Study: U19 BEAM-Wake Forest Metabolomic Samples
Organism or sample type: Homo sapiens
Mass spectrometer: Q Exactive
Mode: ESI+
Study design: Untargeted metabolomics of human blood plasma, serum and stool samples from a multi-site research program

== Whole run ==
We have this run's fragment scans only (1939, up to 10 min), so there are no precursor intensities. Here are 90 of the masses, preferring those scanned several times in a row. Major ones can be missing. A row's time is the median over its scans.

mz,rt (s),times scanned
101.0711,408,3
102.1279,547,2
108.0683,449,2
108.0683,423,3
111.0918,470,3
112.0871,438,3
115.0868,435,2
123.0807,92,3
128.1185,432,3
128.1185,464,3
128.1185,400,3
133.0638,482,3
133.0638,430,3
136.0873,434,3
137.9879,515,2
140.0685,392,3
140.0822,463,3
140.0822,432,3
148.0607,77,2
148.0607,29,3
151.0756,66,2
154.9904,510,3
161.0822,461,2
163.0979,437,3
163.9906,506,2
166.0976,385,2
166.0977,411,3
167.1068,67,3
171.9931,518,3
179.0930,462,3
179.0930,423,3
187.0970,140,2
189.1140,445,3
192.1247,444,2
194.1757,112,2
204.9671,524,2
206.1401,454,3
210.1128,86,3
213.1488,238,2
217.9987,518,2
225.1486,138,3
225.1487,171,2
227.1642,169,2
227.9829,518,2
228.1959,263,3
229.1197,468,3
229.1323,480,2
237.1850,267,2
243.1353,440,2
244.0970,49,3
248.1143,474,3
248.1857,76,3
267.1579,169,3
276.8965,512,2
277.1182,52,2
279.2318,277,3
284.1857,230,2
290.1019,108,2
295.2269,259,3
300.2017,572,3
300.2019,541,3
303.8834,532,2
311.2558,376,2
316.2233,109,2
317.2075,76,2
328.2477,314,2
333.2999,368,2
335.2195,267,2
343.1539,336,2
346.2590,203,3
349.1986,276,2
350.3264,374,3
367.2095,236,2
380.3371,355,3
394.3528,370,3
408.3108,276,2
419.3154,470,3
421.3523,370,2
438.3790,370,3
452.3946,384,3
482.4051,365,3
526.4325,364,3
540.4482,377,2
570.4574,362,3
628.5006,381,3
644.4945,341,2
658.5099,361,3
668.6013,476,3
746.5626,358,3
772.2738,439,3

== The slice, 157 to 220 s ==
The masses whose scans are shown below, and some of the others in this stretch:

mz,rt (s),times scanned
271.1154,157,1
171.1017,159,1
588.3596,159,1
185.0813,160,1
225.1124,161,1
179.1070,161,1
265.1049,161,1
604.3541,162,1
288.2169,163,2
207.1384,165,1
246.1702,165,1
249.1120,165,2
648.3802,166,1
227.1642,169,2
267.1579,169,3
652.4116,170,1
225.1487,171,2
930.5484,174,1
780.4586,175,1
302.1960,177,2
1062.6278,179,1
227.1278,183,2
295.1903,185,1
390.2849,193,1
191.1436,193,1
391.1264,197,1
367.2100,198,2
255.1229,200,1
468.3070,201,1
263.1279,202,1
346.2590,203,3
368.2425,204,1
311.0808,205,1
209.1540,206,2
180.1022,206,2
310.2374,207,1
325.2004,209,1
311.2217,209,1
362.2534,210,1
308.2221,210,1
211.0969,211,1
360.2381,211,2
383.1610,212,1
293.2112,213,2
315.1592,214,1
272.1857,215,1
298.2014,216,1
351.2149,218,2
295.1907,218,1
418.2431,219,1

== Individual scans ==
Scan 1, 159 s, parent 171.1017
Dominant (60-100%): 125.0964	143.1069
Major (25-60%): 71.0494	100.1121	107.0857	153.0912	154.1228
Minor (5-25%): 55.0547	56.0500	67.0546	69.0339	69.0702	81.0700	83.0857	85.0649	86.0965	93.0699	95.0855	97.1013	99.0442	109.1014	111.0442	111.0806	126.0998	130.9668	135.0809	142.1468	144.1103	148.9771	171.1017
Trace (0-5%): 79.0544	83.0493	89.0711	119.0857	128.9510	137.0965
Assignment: Composition C9H15O3+; not identified further.
Fragment ions:
- 55.0547 C4H7+
- 67.0546 C5H7+
- 69.0339 C4H5O+
- 69.0702 C5H9+
- 71.0494 C4H7O+
- 79.0544 C6H7+ (loss of C3H8O3)
- 81.0700 C6H9+ (loss of C3H6O3)
- 83.0493 C5H7O+ (loss of C4H8O2)
- 83.0857 C6H11+ (loss of C3H4O3)
- 85.0649 C5H9O+ (loss of C4H6O2)
- 93.0699 C7H9+ (loss of C2H6O3)
- 95.0855 C7H11+ (loss of C2H4O3)
- 97.1013 C7H13+ (loss of C2H2O3)
- 99.0442 C5H7O2+ (loss of C4H8O)
- 107.0857 C8H11+ (loss of CH2O2 + H2O)
- 109.1014 C8H13+ (loss of CH2O3)
- 111.0442 C6H7O2+ (loss of C3H8O)
- 111.0806 C7H11O+ (loss of C2H4O2)
- 125.0964 C8H13O+ (loss of CH2O2)
- 135.0809 C9H11O+ (loss of 2 H2O)
- 143.1069 C8H15O2+ (loss of CO)
- 153.0912 C9H13O2+ (loss of H2O)
- 171.1017 precursor

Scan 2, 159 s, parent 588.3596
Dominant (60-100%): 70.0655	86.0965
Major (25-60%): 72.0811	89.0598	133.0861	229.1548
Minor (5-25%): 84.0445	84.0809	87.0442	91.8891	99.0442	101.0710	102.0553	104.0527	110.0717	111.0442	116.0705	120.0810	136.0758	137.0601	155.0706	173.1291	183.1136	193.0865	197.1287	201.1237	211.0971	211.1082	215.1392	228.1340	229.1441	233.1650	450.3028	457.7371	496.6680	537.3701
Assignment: Tentative composition C26H54NO13+. This ion alone may not settle the call.
Fragment ions:
- 70.0655 C4H8N+
- 72.0811 C4H10N+
- 84.0445 C4H6NO+
- 84.0809 C5H10N+
- 86.0965 C5H12N+
- 87.0442 C4H7O2+
- 89.0598 C4H9O2+
- 99.0442 C5H7O2+
- 102.0553 C4H8NO2+
- 111.0442 C6H7O2+
- 116.0705 C5H10NO2+
- 120.0810 C8H10N+
- 133.0861 C6H13O3+
- 136.0758 C8H10NO+
- 137.0601 C8H9O2+
- 155.0706 C8H11O3+
- 193.0865 C11H13O3+
- 211.0971 C11H15O4+
- 229.1441 C12H21O4+

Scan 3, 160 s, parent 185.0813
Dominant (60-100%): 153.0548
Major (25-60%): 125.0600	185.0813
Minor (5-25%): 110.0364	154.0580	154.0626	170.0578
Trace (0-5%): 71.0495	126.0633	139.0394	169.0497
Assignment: Likely formula C9H12O4 ([M+H]+, ion C9H13O4+).
Chance of each structure for C9H12O4 [M+H]+:
- 3,4,5-Trimethoxyphenol, COc1cc(O)cc(OC)c1OC 0.27
- 2,4,5-trimethoxyphenol, COc1cc(OC)c(OC)cc1O 0.14
- 2,4,6-Trimethoxyphenol, COc1cc(OC)c(O)c(OC)c1 0.03
- none of these 0.56
Fragment ions:
- 125.0600 C7H9O2+ (loss of C2H4O2)
- 153.0548 C8H9O3+ (loss of CH4O)
- 154.0626 C8H10O3+•
- 169.0497 C8H9O4+ (loss of CH4)
- 185.0813 precursor

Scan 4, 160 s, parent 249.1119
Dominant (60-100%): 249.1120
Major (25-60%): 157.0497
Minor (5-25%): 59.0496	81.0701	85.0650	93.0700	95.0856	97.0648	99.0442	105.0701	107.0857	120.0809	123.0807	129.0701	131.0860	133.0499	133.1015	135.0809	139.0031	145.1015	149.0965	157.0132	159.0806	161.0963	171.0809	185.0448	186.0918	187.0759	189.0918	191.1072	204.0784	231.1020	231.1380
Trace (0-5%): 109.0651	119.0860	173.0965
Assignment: Precursor ion composition C14H17O4+; no structure assigned.
Fragment ions:
- 59.0496 C3H7O+
- 81.0701 C6H9+
- 85.0650 C5H9O+
- 93.0700 C7H9+
- 95.0856 C7H11+
- 97.0648 C6H9O+
- 99.0442 C5H7O2+
- 105.0701 C8H9+
- 107.0857 C8H11+
- 109.0651 C7H9O+
- 119.0860 C9H11+
- 123.0807 C8H11O+
- 129.0701 C10H9+
- 131.0860 C10H11+
- 133.0499 C5H9O4+
- 133.1015 C10H13+
- 135.0809 C9H11O+
- 145.1015 C11H13+
- 149.0965 C10H13O+
- 157.0497 C7H9O4+ (loss of C7H8)
- 159.0806 C11H11O+ (loss of C3H6O3)
- 161.0963 C11H13O+ (loss of C3H4O3)
- 171.0809 C12H11O+ (loss of C2H6O3)
- 173.0965 C12H13O+ (loss of C2H4O3)
- 187.0759 C12H11O2+ (loss of C2H6O2)
- 189.0918 C12H13O2+ (loss of C2H4O2)
- 191.1072 C12H15O2+ (loss of C2H2O2)
- 204.0784 C12H12O3+•
- 231.1020 C14H15O3+ (loss of H2O)
- 249.1120 precursor

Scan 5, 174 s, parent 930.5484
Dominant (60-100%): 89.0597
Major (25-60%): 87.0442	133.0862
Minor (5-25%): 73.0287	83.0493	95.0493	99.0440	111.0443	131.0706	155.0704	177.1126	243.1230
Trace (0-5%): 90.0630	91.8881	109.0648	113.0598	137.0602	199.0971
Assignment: Likely formula C20H40O11 ([2M+NH4]+, ion C40H84NO22+). This ion alone may not settle the call.
Fragment ions:
- 73.0287 C3H5O2+
- 83.0493 C5H7O+
- 87.0442 C4H7O2+
- 89.0597 C4H9O2+
- 95.0493 C6H7O+
- 99.0440 C5H7O2+
- 109.0648 C7H9O+
- 111.0443 C6H7O2+
- 113.0598 C6H9O2+
- 131.0706 C6H11O3+
- 133.0862 C6H13O3+
- 137.0602 C8H9O2+
- 155.0704 C8H11O3+
- 177.1126 C8H17O4+
- 199.0971 C10H15O4+
- 243.1230 C12H19O5+

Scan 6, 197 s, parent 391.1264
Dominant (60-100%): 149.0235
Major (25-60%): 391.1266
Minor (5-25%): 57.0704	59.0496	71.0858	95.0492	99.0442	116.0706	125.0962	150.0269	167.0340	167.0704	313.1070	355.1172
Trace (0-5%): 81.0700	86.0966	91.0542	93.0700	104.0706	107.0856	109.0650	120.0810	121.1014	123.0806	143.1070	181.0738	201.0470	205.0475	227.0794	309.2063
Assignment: Likely formula C20H20N2O5 ([M+Na]+, ion C20H20N2NaO5+).
Chance of each structure for C20H20N2O5 [M+Na]+:
- COCN1C(=O)N(COC)C(=O)C(c2ccccc2)(c2ccccc2)C1=O 0.14
- none of these 0.86
Fragment ions:
- 57.0704 C4H9+
- 59.0496 C3H7O+
- 71.0858 C5H11+
- 81.0700 C6H9+
- 86.0966 C5H12N+
- 95.0492 C6H7O+
- 99.0442 C5H7O2+
- 107.0856 C8H11+
- 116.0706 C5H10NO2+
- 125.0962 C8H13O+
- 149.0235 C8H5O3+
- 167.0340 C8H7O4+
- 167.0704 C9H11O3+
- 181.0738 C10H10N2Na+
- 313.1070 C18H17O5+ (loss of C2H3N2Na)
- 391.1266 precursor

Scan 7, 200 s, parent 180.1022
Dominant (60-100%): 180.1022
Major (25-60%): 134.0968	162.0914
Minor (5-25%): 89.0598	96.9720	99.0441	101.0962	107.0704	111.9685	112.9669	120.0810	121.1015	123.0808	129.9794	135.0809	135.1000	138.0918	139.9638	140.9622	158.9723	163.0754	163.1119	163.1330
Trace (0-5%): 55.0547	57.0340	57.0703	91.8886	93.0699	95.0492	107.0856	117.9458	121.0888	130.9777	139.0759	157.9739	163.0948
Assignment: Likely formula C10H13NO2 ([M+H]+, ion C10H14NO2+).
Fragment ions:
- 55.0547 C4H7+
- 57.0340 C3H5O+
- 57.0703 C4H9+
- 93.0699 C7H9+ (loss of C3H5NO2)
- 95.0492 C6H7O+ (loss of C4H7NO)
- 99.0441 C5H7O2+ (loss of C5H7N)
- 107.0856 C8H11+ (loss of C2H3NO2)
- 120.0810 C8H10N+ (loss of C2H4O2)
- 121.1015 C9H13+ (loss of CHNO2)
- 123.0808 C8H11O+ (loss of C2H3NO)
- 134.0968 C9H12N+ (loss of CH2O2)
- 135.0809 C9H11O+ (loss of CH3NO)
- 138.0918 C8H12NO+ (loss of C2H2O)
- 139.0759 C8H11O2+ (loss of C2H3N)
- 162.0914 C10H12NO+ (loss of H2O)
- 163.0754 C10H11O2+ (loss of NH3)
- 180.1022 precursor

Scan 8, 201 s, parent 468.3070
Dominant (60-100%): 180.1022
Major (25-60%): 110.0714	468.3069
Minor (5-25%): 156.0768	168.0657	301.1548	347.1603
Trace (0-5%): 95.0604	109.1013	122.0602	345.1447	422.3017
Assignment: Tentative composition C24H42N3O6+.
Fragment ions:
- 110.0714 C5H8N3+
- 122.0602 C7H8NO+
- 156.0768 C6H10N3O2+
- 168.0657 C8H10NO3+
- 180.1022 C10H14NO2+
- 422.3017 C23H40N3O4+ (loss of CH2O2)
- 468.3069 precursor

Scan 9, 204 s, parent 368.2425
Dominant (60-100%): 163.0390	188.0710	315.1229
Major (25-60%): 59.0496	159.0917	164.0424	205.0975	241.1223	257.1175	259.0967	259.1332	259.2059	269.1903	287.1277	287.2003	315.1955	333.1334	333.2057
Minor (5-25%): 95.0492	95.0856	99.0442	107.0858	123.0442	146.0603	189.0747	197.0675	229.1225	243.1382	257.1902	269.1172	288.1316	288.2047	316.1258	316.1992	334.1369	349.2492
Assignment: Tentative composition C20H34NO5+. A better scan would help confirm this.

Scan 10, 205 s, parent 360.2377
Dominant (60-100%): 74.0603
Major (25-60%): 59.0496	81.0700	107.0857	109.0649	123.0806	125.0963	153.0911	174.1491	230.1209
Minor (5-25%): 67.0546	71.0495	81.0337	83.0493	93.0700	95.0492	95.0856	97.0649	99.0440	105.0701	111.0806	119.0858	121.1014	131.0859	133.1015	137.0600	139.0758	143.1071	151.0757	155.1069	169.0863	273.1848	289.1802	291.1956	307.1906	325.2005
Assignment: Composition C18H34NO6+; not identified further.
Fragment ions:
- 59.0496 C3H7O+
- 67.0546 C5H7+
- 71.0495 C4H7O+
- 81.0337 C5H5O+
- 81.0700 C6H9+
- 83.0493 C5H7O+
- 93.0700 C7H9+
- 95.0492 C6H7O+
- 95.0856 C7H11+
- 97.0649 C6H9O+
- 99.0440 C5H7O2+
- 105.0701 C8H9+
- 107.0857 C8H11+
- 109.0649 C7H9O+
- 111.0806 C7H11O+
- 119.0858 C9H11+
- 121.1014 C9H13+
- 123.0806 C8H11O+
- 125.0963 C8H13O+
- 131.0859 C10H11+
- 133.1015 C10H13+
- 137.0600 C8H9O2+
- 139.0758 C8H11O2+
- 143.1071 C8H15O2+
- 151.0757 C9H11O2+
- 153.0911 C9H13O2+
- 155.1069 C9H15O2+
- 169.0863 C9H13O3+
- 174.1491 C9H20NO2+
- 289.1802 C18H25O3+
- 307.1906 C18H27O4+ (loss of 2 H2O + NH3)
- 325.2005 C18H29O5+ (loss of H2O + NH3)

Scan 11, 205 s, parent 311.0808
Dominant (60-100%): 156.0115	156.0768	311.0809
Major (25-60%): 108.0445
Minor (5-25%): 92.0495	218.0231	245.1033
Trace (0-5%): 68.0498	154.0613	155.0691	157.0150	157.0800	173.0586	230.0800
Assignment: [M+H]+, C12H14N4O4S, COc1cc(NS(=O)(=O)c2ccc(N)cc2)nc(OC)n1, Sulfadimethoxine [level 2] Alternative with the same formula: Sulfadoxine (COc1ncnc(NS(=O)(=O)c2ccc(N)cc2)c1OC).
Fragment ions:
- 92.0495 C6H6N+
- 108.0445 C6H6NO+
- 154.0613 C6H8N3O2+
- 156.0115 C6H6NO2S+
- 156.0768 C6H10N3O2+
- 218.0231 C6H8N3O4S+ (loss of C6H7N)
- 245.1033 C12H13N4O2+ (loss of H2O2S)
- 311.0809 precursor

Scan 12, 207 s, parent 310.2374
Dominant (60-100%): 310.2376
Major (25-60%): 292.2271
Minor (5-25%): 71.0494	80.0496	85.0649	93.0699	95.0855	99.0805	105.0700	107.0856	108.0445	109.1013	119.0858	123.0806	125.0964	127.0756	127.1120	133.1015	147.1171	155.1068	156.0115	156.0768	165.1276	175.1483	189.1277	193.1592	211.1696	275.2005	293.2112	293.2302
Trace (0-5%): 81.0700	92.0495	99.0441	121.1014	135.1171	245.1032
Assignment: Tentative composition C18H32NO3+.
Fragment ions:
- 71.0494 C4H7O+
- 80.0496 C5H6N+
- 81.0700 C6H9+
- 85.0649 C5H9O+
- 92.0495 C6H6N+
- 93.0699 C7H9+
- 95.0855 C7H11+
- 99.0441 C5H7O2+
- 99.0805 C6H11O+
- 105.0700 C8H9+
- 107.0856 C8H11+
- 108.0445 C6H6NO+
- 109.1013 C8H13+
- 119.0858 C9H11+
- 121.1014 C9H13+
- 123.0806 C8H11O+
- 125.0964 C8H13O+
- 127.0756 C7H11O2+
- 127.1120 C8H15O+
- 133.1015 C10H13+
- 135.1171 C10H15+
- 147.1171 C11H15+
- 155.1068 C9H15O2+
- 165.1276 C11H17O+
- 175.1483 C13H19+
- 193.1592 C13H21O+
- 211.1696 C13H23O2+ (loss of C5H9NO)
- 275.2005 C18H27O2+ (loss of H2O + NH3)
- 292.2271 C18H30NO2+ (loss of H2O)
- 293.2112 C18H29O3+ (loss of NH3)
- 310.2376 precursor

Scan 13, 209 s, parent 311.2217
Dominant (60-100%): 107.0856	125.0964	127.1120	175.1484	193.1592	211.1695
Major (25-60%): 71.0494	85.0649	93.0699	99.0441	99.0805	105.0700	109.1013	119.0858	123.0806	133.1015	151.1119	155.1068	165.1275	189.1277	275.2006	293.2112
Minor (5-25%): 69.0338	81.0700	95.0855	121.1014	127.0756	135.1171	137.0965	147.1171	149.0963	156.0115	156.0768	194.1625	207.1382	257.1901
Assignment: Composition C18H31O4+; not identified further.
Fragment ions:
- 69.0338 C4H5O+
- 71.0494 C4H7O+
- 81.0700 C6H9+
- 85.0649 C5H9O+
- 93.0699 C7H9+
- 95.0855 C7H11+
- 99.0441 C5H7O2+
- 99.0805 C6H11O+
- 105.0700 C8H9+
- 107.0856 C8H11+
- 109.1013 C8H13+
- 119.0858 C9H11+
- 121.1014 C9H13+
- 123.0806 C8H11O+
- 125.0964 C8H13O+
- 127.0756 C7H11O2+
- 127.1120 C8H15O+
- 133.1015 C10H13+
- 135.1171 C10H15+
- 137.0965 C9H13O+
- 147.1171 C11H15+
- 149.0963 C10H13O+
- 151.1119 C10H15O+
- 155.1068 C9H15O2+
- 165.1275 C11H17O+
- 175.1484 C13H19+
- 193.1592 C13H21O+
- 207.1382 C13H19O2+
- 211.1695 C13H23O2+
- 257.1901 C18H25O+ (loss of 3 H2O)
- 275.2006 C18H27O2+ (loss of 2 H2O)
- 293.2112 C18H29O3+ (loss of H2O)

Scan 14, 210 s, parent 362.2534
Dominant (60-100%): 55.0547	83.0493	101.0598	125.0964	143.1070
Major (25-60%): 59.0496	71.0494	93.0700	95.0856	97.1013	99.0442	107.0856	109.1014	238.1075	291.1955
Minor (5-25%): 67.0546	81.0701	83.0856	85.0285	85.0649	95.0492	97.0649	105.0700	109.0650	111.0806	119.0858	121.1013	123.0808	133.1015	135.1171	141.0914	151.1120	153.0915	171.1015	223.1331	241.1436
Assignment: Likely formula C18H32O6 ([M+NH4]+, ion C18H36NO6+).
Chance of each structure for C18H32O6 [M+NH4]+:
- delta14-10-PhytoF, CCC(O)C=CC1OC(C(O)CCCCCCCC(=O)O)CC1O 0.08
- FA 18:2+4O, CCC(O)C1CC(O)C(C=CC(O)CCCCCCCC(=O)O)O1 0.05
- delta10-13-PhytoF, CCC1OC(C(O)C=CC(O)CCCCCCCC(=O)O)CC1O 0.05
- delta14-9-PhytoF, CCC(O)C=CC(O)C1CC(O)C(CCCCCCCC(=O)O)O1 0.04
- none of these 0.78
Fragment ions:
- 55.0547 C4H7+
- 59.0496 C3H7O+
- 67.0546 C5H7+
- 71.0494 C4H7O+
- 81.0701 C6H9+
- 83.0493 C5H7O+
- 83.0856 C6H11+
- 85.0285 C4H5O2+
- 85.0649 C5H9O+
- 93.0700 C7H9+
- 95.0492 C6H7O+
- 95.0856 C7H11+
- 97.0649 C6H9O+
- 97.1013 C7H13+
- 99.0442 C5H7O2+
- 101.0598 C5H9O2+
- 105.0700 C8H9+
- 107.0856 C8H11+
- 109.0650 C7H9O+
- 109.1014 C8H13+
- 111.0806 C7H11O+
- 119.0858 C9H11+
- 121.1013 C9H13+
- 123.0808 C8H11O+
- 125.0964 C8H13O+
- 133.1015 C10H13+
- 135.1171 C10H15+
- 141.0914 C8H13O2+
- 143.1070 C8H15O2+
- 151.1120 C10H15O+
- 153.0915 C9H13O2+
- 171.1015 C9H15O3+
- 291.1955 C18H27O3+

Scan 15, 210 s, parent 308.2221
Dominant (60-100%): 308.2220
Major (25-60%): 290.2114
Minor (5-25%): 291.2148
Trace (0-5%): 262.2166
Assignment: Likely formula C18H29NO3 ([M+H]+, ion C18H30NO3+).
Chance of each structure for C18H29NO3 [M+H]+:
- 1-hydroxy-12-(5-hydroxy-6-methylpyridin-2-yl)dodecan-6-one, Cc1nc(CCCCCCC(=O)CCCCCO)ccc1O 0.06
- 12-(4-hydroxyanilino)dodecanoic acid, O=C(O)CCCCCCCCCCCNc1ccc(O)cc1 0.04
- O=C(O)CC1(CN2CC3(CCCCC3)CC2=O)CCCCC1 0.03
- none of these 0.87
Fragment ions:
- 262.2166 C17H28NO+ (loss of CH2O2)
- 290.2114 C18H28NO2+ (loss of H2O)
- 308.2220 precursor

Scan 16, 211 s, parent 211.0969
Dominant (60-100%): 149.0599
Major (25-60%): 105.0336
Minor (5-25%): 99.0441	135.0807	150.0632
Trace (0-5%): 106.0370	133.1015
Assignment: Likely formula C11H14O4 ([M+H]+, ion C11H15O4+).
Chance of each structure for C11H14O4 [M+H]+:
- 2-(2-Hydroxyethoxy)ethyl benzoate, O=C(OCCOCCO)c1ccccc1 0.59
- none of these 0.41
Fragment ions:
- 99.0441 C5H7O2+
- 105.0336 C7H5O+
- 133.1015 C10H13+ (loss of CH2O4)
- 135.0807 C9H11O+ (loss of C2H4O3)
- 149.0599 C9H9O2+ (loss of C2H6O2)

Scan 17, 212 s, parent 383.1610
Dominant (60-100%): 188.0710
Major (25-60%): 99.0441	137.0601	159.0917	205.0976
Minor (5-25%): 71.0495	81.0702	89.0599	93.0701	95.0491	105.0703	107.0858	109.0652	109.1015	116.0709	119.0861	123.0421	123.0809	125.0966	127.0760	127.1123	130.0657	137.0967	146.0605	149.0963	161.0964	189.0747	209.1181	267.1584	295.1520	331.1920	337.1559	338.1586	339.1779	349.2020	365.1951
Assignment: By mass alone: 159.0917 C10H11N2+, 149.0963 C10H13O+, 137.0967 C9H13O+, 137.0601 C8H9O2+, 130.0657 C9H8N+, 127.1123 C8H15O+, 127.0760 C7H11O2+, 125.0966 C8H13O+, 123.0809 C8H11O+, 119.0861 C9H11+, 116.0709 C5H10NO2+, 109.1015 C8H13+, 109.0652 C7H9O+, 107.0858 C8H11+, 105.0703 C8H9+, 99.0441 C5H7O2+, 95.0491 C6H7O+, 93.0701 C7H9+, 89.0599 C4H9O2+, 81.0702 C6H9+, 71.0495 C4H7O+. Often a marker: 159.0917 (tryptophan immonium); isomers are possible. Tentative formulas, best first: C21H23N2O5+, score 0.47. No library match.

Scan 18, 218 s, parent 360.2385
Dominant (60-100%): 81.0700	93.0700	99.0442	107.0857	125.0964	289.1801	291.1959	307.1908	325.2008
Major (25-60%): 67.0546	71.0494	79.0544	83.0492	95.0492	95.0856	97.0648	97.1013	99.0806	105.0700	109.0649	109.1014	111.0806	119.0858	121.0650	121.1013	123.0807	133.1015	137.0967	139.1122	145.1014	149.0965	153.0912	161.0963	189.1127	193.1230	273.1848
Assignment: Likely formula C18H30O6 ([M+NH4]+, ion C18H34NO6+).
Fragment ions:
- 67.0546 C5H7+
- 71.0494 C4H7O+
- 79.0544 C6H7+
- 81.0700 C6H9+
- 83.0492 C5H7O+
- 93.0700 C7H9+
- 95.0492 C6H7O+
- 95.0856 C7H11+
- 97.0648 C6H9O+
- 97.1013 C7H13+
- 99.0442 C5H7O2+
- 99.0806 C6H11O+
- 105.0700 C8H9+
- 107.0857 C8H11+
- 109.0649 C7H9O+
- 109.1014 C8H13+
- 111.0806 C7H11O+
- 119.0858 C9H11+
- 121.0650 C8H9O+
- 121.1013 C9H13+
- 123.0807 C8H11O+
- 125.0964 C8H13O+
- 133.1015 C10H13+
- 137.0967 C9H13O+
- 139.1122 C9H15O+
- 145.1014 C11H13+
- 149.0965 C10H13O+
- 153.0912 C9H13O2+
- 161.0963 C11H13O+
- 189.1127 C9H17O4+
- 193.1230 C12H17O2+
- 289.1801 C18H25O3+
- 307.1908 C18H27O4+ (loss of 2 H2O + NH3)
- 325.2008 C18H29O5+ (loss of H2O + NH3)

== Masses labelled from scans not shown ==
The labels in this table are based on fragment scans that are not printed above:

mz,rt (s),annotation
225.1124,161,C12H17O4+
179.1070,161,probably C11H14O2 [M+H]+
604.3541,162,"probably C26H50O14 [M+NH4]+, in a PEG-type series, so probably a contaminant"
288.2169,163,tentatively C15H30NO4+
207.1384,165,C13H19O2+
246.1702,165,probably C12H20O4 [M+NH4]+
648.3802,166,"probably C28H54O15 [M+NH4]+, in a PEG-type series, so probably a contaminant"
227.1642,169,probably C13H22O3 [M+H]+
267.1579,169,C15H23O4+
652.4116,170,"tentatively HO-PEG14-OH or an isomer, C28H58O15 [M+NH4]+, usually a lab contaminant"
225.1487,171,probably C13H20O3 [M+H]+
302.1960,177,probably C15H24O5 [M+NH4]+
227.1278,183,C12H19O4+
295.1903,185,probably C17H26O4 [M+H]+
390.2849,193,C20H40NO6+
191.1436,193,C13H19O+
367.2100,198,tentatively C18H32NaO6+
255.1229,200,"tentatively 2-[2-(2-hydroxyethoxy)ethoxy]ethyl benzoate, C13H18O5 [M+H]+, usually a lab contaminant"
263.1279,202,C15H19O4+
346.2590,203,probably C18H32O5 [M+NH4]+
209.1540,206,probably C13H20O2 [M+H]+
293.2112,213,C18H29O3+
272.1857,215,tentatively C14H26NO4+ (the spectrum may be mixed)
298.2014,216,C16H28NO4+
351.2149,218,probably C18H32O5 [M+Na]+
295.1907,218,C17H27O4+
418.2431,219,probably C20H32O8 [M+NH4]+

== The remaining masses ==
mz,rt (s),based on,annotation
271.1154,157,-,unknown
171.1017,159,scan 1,C9H15O3+
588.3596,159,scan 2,tentatively C26H54NO13+
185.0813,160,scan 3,probably C9H12O4 [M+H]+
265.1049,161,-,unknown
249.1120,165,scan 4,C14H17O4+
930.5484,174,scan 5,probably C20H40O11 [2M+NH4]+
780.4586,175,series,"likely an ethoxylated polymer, one of a series with steps of C2H4O"
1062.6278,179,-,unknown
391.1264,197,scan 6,probably C20H20N2O5 [M+Na]+
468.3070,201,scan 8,tentatively C24H42N3O6+
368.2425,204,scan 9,tentatively C20H34NO5+
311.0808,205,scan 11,"putatively Sulfadimethoxine or an isomer, C12H14N4O4S [M+H]+, often an added standard"
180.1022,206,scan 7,probably C10H13NO2 [M+H]+
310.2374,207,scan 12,tentatively C18H32NO3+
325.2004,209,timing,probably [M+H-H2O]+ of the molecule that gives 360.2381 (C18H30O6)
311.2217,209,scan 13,C18H31O4+
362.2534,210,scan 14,probably C18H32O6 [M+NH4]+
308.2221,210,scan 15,probably C18H29NO3 [M+H]+
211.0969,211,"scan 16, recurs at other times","probably C11H14O4 [M+H]+ (perhaps background, or a peak's tail)"
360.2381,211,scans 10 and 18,probably C18H30O6 [M+NH4]+
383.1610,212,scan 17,unknown
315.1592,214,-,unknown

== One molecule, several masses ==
- At 211 s, 2 masses probably come from one molecule, C18H30O6: 360.2381 [M+NH4]+ and 325.2004 [M+H-H2O]+.